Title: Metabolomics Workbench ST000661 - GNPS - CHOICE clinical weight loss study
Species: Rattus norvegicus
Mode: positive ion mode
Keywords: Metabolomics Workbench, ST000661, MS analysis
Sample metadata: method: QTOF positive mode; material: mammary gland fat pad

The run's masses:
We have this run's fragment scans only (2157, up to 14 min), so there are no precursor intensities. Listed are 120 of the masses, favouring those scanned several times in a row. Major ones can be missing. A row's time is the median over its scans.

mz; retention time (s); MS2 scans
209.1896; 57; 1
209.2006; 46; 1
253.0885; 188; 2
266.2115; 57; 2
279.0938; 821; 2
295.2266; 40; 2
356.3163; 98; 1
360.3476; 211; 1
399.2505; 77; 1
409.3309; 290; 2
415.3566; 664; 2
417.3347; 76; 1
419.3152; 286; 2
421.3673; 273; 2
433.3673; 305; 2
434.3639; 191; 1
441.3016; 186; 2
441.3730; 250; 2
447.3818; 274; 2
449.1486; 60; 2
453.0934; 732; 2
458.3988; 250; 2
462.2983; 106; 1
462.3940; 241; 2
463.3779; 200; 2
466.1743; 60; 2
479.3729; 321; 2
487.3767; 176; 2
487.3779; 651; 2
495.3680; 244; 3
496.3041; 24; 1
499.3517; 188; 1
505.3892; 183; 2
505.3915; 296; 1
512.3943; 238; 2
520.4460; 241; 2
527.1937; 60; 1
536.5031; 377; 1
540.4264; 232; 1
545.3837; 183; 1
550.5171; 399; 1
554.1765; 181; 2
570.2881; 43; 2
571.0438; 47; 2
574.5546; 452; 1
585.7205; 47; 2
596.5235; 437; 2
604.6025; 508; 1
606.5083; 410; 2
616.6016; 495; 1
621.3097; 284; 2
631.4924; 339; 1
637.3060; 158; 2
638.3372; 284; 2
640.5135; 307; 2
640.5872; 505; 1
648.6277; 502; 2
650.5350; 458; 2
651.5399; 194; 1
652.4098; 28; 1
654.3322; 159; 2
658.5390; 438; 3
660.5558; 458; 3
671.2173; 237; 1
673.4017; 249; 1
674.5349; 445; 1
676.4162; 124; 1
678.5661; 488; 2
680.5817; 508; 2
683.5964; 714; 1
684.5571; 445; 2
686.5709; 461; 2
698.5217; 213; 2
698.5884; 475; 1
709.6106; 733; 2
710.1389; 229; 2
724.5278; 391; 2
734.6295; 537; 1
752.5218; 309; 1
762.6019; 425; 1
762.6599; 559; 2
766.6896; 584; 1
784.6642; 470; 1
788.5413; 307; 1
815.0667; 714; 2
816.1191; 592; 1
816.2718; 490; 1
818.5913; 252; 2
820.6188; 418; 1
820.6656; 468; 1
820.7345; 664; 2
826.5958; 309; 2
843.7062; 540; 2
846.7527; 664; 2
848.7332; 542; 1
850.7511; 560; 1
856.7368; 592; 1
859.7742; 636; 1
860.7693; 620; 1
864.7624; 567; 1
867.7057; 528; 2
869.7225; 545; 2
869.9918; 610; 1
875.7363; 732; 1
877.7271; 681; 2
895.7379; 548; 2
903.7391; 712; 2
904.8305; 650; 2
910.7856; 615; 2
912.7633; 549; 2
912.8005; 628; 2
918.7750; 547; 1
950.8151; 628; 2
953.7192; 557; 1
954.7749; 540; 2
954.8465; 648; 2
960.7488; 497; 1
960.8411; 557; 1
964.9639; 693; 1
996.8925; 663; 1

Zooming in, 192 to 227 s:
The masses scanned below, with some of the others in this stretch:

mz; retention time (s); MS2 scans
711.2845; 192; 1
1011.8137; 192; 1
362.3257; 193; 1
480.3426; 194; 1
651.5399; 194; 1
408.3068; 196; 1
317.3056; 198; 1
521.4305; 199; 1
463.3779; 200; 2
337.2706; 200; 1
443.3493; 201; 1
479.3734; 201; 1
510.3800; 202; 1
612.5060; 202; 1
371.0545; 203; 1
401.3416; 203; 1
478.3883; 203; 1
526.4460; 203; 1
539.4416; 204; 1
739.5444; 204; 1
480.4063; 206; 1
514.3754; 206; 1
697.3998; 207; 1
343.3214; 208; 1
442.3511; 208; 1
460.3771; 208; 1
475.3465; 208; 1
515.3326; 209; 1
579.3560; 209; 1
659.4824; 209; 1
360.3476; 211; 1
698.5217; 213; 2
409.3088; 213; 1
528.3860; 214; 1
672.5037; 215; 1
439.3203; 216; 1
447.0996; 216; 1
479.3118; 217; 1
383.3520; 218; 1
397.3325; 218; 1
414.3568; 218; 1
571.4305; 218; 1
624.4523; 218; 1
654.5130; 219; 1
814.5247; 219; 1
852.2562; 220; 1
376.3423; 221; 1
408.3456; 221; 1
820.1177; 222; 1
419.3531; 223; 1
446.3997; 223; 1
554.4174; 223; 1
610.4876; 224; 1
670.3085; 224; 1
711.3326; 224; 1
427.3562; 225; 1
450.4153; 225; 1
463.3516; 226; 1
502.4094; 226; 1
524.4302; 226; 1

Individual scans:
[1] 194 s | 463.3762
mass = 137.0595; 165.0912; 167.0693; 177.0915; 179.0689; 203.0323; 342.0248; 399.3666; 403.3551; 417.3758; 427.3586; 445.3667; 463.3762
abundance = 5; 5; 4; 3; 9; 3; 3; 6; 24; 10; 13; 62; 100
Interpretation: Losses from the precursor: H2O to 445.3667, 2 H2O to 427.3586, C2H4O2 to 403.3551. Assigned product ions: 445.3667 C29H49O3+, 403.3551 C27H47O2+. C29H51O4+; most likely C29H50O4 as [M+H]+. No structure assigned. Estimated probability 0.84.
Ranked candidates for C29H50O4 [M+H]+:
0.12 CC1=C(C)C(=O)C2(CCC(C)(O)CCCC(C)CCCC(C)CCCC(C)C)OC2(C)C1=O
0.11 Alpha-Tocospiro A, CC(=O)C1(O)C(C)=C(C)C(=O)C12CCC(C)(CCCC(C)CCCC(C)CCCC(C)C)O2
0.11 CC1=C(CCC(C)(O)CCCC(C)CCCC(C)CCCC(C)C)C(=O)C2(C)OC2(C)C1=O
0.05 CC(=O)C12OC(C)(CCCC(C)CCCC(C)CCCC(C)C)CCC1(O)C(=O)C(C)=C2C
0.03 CC1=C2CCC(C)(CCCC(C)CCCC(C)CCCC(C)C)OC23OC3(C)C(C)(O)C1=O
0.58 other

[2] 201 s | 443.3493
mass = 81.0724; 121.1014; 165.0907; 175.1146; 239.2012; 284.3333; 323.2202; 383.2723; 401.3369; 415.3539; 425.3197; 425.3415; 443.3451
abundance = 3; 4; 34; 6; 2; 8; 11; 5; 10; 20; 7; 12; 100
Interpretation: Losses from the precursor: H2O to 425.3415, CO to 415.3539. Low-mass fragments fit 121.1014 C9H13+. Formula candidates: C27H48NaO3+, score 0.09. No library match.

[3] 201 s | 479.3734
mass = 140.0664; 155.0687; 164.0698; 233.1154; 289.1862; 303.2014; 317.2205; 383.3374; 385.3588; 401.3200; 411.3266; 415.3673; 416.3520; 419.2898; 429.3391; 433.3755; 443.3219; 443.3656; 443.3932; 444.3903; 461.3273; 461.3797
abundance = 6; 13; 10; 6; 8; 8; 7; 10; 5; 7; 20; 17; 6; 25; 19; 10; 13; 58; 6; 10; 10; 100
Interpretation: Assigned ions: 429.3391 C28H45O3+, 411.3266 C28H43O2+. Best ion formula, uncertain: C29H51O5+.

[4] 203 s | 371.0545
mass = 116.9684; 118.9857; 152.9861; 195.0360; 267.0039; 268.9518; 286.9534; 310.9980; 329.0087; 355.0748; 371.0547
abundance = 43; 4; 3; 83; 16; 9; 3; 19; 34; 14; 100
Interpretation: Likely metal adduct ion. Estimated probability 0.78.

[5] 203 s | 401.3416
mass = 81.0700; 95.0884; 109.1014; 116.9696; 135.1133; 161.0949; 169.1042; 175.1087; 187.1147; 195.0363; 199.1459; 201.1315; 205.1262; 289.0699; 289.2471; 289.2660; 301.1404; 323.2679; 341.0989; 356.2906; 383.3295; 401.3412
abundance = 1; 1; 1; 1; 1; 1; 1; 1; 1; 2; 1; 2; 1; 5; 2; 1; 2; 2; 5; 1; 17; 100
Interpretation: Peaks explained: 383.3295 C27H43O+, 109.1014 C8H13+, 81.0700 C6H9+. C27H45O2+; most likely C27H44O2 as [M+H]+. No structure assigned.

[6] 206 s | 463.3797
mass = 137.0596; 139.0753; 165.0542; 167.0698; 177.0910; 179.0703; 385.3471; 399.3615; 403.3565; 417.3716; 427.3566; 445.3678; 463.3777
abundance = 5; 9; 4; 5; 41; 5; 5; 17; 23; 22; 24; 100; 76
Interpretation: Assigned product ions: 445.3678 C29H49O3+, 177.0910 C11H13O2+. The ion is C29H51O4+. Estimated probability 1.00.

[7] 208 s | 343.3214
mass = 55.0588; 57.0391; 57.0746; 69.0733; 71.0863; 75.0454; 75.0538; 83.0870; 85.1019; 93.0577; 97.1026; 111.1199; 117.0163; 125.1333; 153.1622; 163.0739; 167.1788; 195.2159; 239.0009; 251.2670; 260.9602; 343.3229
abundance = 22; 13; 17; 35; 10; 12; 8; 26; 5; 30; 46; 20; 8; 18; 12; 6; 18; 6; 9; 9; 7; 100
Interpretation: Best ion formula, uncertain: C21H43O3+. This scan alone may not settle the call.

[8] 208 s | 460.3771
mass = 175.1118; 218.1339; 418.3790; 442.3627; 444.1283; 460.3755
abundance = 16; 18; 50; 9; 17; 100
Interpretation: Best ion formula, uncertain: C29H50NO3+. Another ion of the same compound would help confirm this. Estimated probability 0.90.

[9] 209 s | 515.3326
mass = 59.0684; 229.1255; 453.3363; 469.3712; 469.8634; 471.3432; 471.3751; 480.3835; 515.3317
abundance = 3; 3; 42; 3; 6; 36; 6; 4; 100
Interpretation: Losses from the precursor: CO2 to 471.3432. Best ion formula, uncertain: C29H48NaO6+. This scan alone may not settle the call. Estimated probability 0.69.

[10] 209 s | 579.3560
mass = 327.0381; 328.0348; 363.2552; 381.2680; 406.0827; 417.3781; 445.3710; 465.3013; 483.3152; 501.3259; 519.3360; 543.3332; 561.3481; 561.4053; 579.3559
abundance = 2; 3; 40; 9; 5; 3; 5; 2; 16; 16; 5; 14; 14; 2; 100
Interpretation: Losses from the precursor: H2O to 561.3481, C2H4O2 to 519.3360. Formula: undetermined. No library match.

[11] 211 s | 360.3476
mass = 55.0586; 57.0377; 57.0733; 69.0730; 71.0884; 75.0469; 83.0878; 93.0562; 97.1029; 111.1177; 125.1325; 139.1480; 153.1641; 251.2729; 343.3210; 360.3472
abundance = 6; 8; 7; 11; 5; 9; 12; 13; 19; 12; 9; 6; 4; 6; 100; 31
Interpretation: Losses from the precursor: NH3 to 343.3210. Tentatively the lipid MG O-18:1 (C21H42O3, [M+NH4]+). This scan alone may not settle the call. Estimated probability 0.69.

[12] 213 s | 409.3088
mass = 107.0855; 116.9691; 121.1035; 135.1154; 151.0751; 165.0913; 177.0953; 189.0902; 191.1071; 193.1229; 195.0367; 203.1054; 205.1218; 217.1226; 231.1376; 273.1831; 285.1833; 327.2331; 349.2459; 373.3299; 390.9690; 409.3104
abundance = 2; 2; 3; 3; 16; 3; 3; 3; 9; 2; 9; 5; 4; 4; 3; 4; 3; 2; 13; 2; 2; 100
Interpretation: Low-mass fragments fit 107.0855 C8H11+. Formula: undetermined. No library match.

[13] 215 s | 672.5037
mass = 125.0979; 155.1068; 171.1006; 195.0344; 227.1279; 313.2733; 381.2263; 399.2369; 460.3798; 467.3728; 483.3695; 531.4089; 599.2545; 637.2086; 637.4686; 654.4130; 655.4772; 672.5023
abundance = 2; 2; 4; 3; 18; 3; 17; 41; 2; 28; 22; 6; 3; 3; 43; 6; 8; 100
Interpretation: Losses from the precursor: NH3 to 655.4772, H2O + NH3 to 637.4686. Assigned ions: 637.4686 C37H65O8+, 467.3728 C28H51O5+, 399.2369 C21H35O7+. Best ion formula, uncertain: C37H70NO9+.

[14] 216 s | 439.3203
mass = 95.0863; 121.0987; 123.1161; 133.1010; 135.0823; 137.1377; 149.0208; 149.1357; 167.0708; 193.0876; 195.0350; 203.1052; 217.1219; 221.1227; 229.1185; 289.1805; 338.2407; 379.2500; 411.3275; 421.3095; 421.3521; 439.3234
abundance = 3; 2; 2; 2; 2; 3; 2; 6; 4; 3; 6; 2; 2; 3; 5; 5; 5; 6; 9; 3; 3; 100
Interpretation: Losses from the precursor: H2O to 421.3095, CO to 411.3275. Peaks explained: 411.3275 C28H43O2+, 289.1805 C18H25O3+, 167.0708 C9H11O3+. Best ion formula, uncertain: C29H43O3+.

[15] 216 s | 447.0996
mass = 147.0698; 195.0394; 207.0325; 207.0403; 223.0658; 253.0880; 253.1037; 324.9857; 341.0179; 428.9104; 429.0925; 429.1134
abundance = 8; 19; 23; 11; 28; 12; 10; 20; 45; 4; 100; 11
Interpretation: Likely siloxane background ion. Estimated probability 0.95.

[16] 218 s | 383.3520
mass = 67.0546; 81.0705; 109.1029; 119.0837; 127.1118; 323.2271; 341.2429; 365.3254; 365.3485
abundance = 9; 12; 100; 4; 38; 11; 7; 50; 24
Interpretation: Assigned product ions: 127.1118 C8H15O+, 81.0705 C6H9+. Best ion formula, uncertain: C24H47O3+.

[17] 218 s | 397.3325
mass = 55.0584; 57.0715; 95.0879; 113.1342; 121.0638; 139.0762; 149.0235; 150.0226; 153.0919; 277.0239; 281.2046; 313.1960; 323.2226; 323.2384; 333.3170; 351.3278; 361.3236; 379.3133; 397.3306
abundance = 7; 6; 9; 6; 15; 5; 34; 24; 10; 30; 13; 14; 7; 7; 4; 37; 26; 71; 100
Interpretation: Losses from the precursor: CH2O2 to 351.3278. Best ion formula, uncertain: C24H45O4+. This scan alone may not settle the call.

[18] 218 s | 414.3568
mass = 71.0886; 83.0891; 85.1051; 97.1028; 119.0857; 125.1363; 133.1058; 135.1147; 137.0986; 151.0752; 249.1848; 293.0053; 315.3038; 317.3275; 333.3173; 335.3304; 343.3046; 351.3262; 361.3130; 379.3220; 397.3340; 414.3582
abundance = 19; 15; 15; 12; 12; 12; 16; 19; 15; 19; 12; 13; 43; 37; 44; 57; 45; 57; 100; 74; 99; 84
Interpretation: Losses from the precursor: H2O + NH3 to 379.3220. The ion is C24H48NO4+. Estimated probability 0.97.

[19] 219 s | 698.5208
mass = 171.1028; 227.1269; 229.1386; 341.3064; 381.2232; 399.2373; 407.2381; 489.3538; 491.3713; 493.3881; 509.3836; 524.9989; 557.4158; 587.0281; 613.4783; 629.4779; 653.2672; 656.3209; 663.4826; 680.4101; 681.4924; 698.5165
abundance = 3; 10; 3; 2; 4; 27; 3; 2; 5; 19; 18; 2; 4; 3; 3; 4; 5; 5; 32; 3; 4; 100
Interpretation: Losses from the precursor: H2O + NH3 to 663.4826. Low-mass fragments fit 171.1028 C9H15O3+. Formula: undetermined. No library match.

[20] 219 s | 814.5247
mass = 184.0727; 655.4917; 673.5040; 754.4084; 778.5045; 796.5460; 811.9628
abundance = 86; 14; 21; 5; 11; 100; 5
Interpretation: Losses from the precursor: 2 H2O to 778.5045, C2H8NO4P to 673.5040. Assigned ions: 778.5045 C43H73NO9P+, 184.0727 C5H15NO4P+. Best ion formula, uncertain: C43H77NO11P+. Estimated probability 0.67.

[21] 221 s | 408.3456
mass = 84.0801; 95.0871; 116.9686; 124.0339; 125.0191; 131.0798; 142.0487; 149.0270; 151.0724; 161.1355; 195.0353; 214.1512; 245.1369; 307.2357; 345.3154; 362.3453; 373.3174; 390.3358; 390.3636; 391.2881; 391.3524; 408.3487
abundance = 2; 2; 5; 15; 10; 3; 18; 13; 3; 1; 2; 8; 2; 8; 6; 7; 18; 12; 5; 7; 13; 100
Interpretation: Losses from the precursor: H2O to 390.3358. Best ion formula, uncertain: C25H46NO3+. This scan alone may not settle the call.

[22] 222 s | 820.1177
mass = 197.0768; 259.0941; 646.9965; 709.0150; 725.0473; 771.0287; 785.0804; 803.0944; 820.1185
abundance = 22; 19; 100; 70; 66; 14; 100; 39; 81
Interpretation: Losses from the precursor: NH3 to 803.0944, H2O + NH3 to 785.0804. Formula: undetermined. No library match.

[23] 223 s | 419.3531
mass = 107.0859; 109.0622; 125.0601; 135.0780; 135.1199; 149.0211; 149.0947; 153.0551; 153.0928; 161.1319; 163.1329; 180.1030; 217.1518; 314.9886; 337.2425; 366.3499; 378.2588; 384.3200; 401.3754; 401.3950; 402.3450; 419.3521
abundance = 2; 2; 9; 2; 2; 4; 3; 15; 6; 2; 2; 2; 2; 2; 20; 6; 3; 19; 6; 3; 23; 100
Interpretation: Low-mass fragments fit 163.1329 C8H19O3+, 161.1319 C12H17+, 153.0551 C8H9O3+, 107.0859 C8H11+. Formula: undetermined. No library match.

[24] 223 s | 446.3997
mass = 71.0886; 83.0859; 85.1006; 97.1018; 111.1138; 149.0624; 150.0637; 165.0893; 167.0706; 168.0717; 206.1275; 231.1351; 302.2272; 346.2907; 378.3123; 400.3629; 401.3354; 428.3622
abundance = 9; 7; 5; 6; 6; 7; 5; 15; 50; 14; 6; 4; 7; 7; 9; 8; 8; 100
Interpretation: Low-mass fragments fit 97.1018 C7H13+, 85.1006 C6H13+, 83.0859 C6H11+. Formula: undetermined. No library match.

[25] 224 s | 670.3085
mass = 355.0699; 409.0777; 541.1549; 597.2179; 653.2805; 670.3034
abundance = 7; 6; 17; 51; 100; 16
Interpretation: Formula candidates: C32H48NO14+, score 0.26. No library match.

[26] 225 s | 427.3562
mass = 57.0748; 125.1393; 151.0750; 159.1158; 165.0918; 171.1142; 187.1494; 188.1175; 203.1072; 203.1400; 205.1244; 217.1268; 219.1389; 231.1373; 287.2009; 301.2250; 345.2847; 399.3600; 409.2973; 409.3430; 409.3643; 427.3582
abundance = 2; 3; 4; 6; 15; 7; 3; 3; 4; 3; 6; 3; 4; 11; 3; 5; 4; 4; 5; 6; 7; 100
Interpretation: Peaks explained: 231.1373 C15H19O2+, 165.0918 C10H13O2+, 151.0750 C9H11O2+. The ion is C29H47O2+.

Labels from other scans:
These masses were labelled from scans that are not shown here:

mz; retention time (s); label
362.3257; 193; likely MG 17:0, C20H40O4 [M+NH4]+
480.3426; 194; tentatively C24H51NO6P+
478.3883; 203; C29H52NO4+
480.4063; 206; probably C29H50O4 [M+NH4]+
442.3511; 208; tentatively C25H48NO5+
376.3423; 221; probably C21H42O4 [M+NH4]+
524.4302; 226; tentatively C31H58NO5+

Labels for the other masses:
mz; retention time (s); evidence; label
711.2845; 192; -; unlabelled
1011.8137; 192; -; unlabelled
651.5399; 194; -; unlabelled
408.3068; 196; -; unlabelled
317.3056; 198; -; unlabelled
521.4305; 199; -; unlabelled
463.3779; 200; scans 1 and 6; probably C29H50O4 [M+H]+
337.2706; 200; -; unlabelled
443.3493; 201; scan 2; unlabelled
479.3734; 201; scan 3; tentatively C29H51O5+
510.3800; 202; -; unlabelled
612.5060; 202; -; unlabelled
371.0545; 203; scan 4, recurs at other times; probably a metal adduct ion (perhaps background, or a peak's tail)
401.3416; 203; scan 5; probably C27H44O2 [M+H]+
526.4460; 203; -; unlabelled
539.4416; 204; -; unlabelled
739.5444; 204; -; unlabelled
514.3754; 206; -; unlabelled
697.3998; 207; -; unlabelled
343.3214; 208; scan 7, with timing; probably [M+H]+ of the molecule that gives 360.3476 (tentatively MG O-18:1)
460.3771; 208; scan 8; tentatively C29H50NO3+
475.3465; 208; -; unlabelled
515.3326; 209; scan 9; tentatively C29H48NaO6+
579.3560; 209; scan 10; unlabelled
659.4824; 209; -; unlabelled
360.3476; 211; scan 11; tentatively MG O-18:1, C21H42O3 [M+NH4]+
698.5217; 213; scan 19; unlabelled
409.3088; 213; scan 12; unlabelled
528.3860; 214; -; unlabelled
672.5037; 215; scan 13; tentatively C37H70NO9+
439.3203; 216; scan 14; tentatively C29H43O3+
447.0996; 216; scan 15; probably a siloxane background ion
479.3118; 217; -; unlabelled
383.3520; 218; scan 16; tentatively C24H47O3+
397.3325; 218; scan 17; tentatively C24H45O4+
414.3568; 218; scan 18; C24H48NO4+
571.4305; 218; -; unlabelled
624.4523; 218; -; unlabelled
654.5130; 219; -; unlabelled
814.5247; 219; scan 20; tentatively C43H77NO11P+
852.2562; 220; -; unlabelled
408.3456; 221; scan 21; tentatively C25H46NO3+
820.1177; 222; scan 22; unlabelled
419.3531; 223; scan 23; unlabelled
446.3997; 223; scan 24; unlabelled
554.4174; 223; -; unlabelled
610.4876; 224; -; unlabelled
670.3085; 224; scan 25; unlabelled
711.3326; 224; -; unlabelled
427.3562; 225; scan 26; probably C29H47O2+
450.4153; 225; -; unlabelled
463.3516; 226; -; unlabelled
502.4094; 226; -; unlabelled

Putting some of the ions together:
- At 211 s, 2 masses probably come from one molecule, tentatively MG O-18:1 (C21H42O3): 360.3476 [M+NH4]+ and 343.3214 [M+H]+.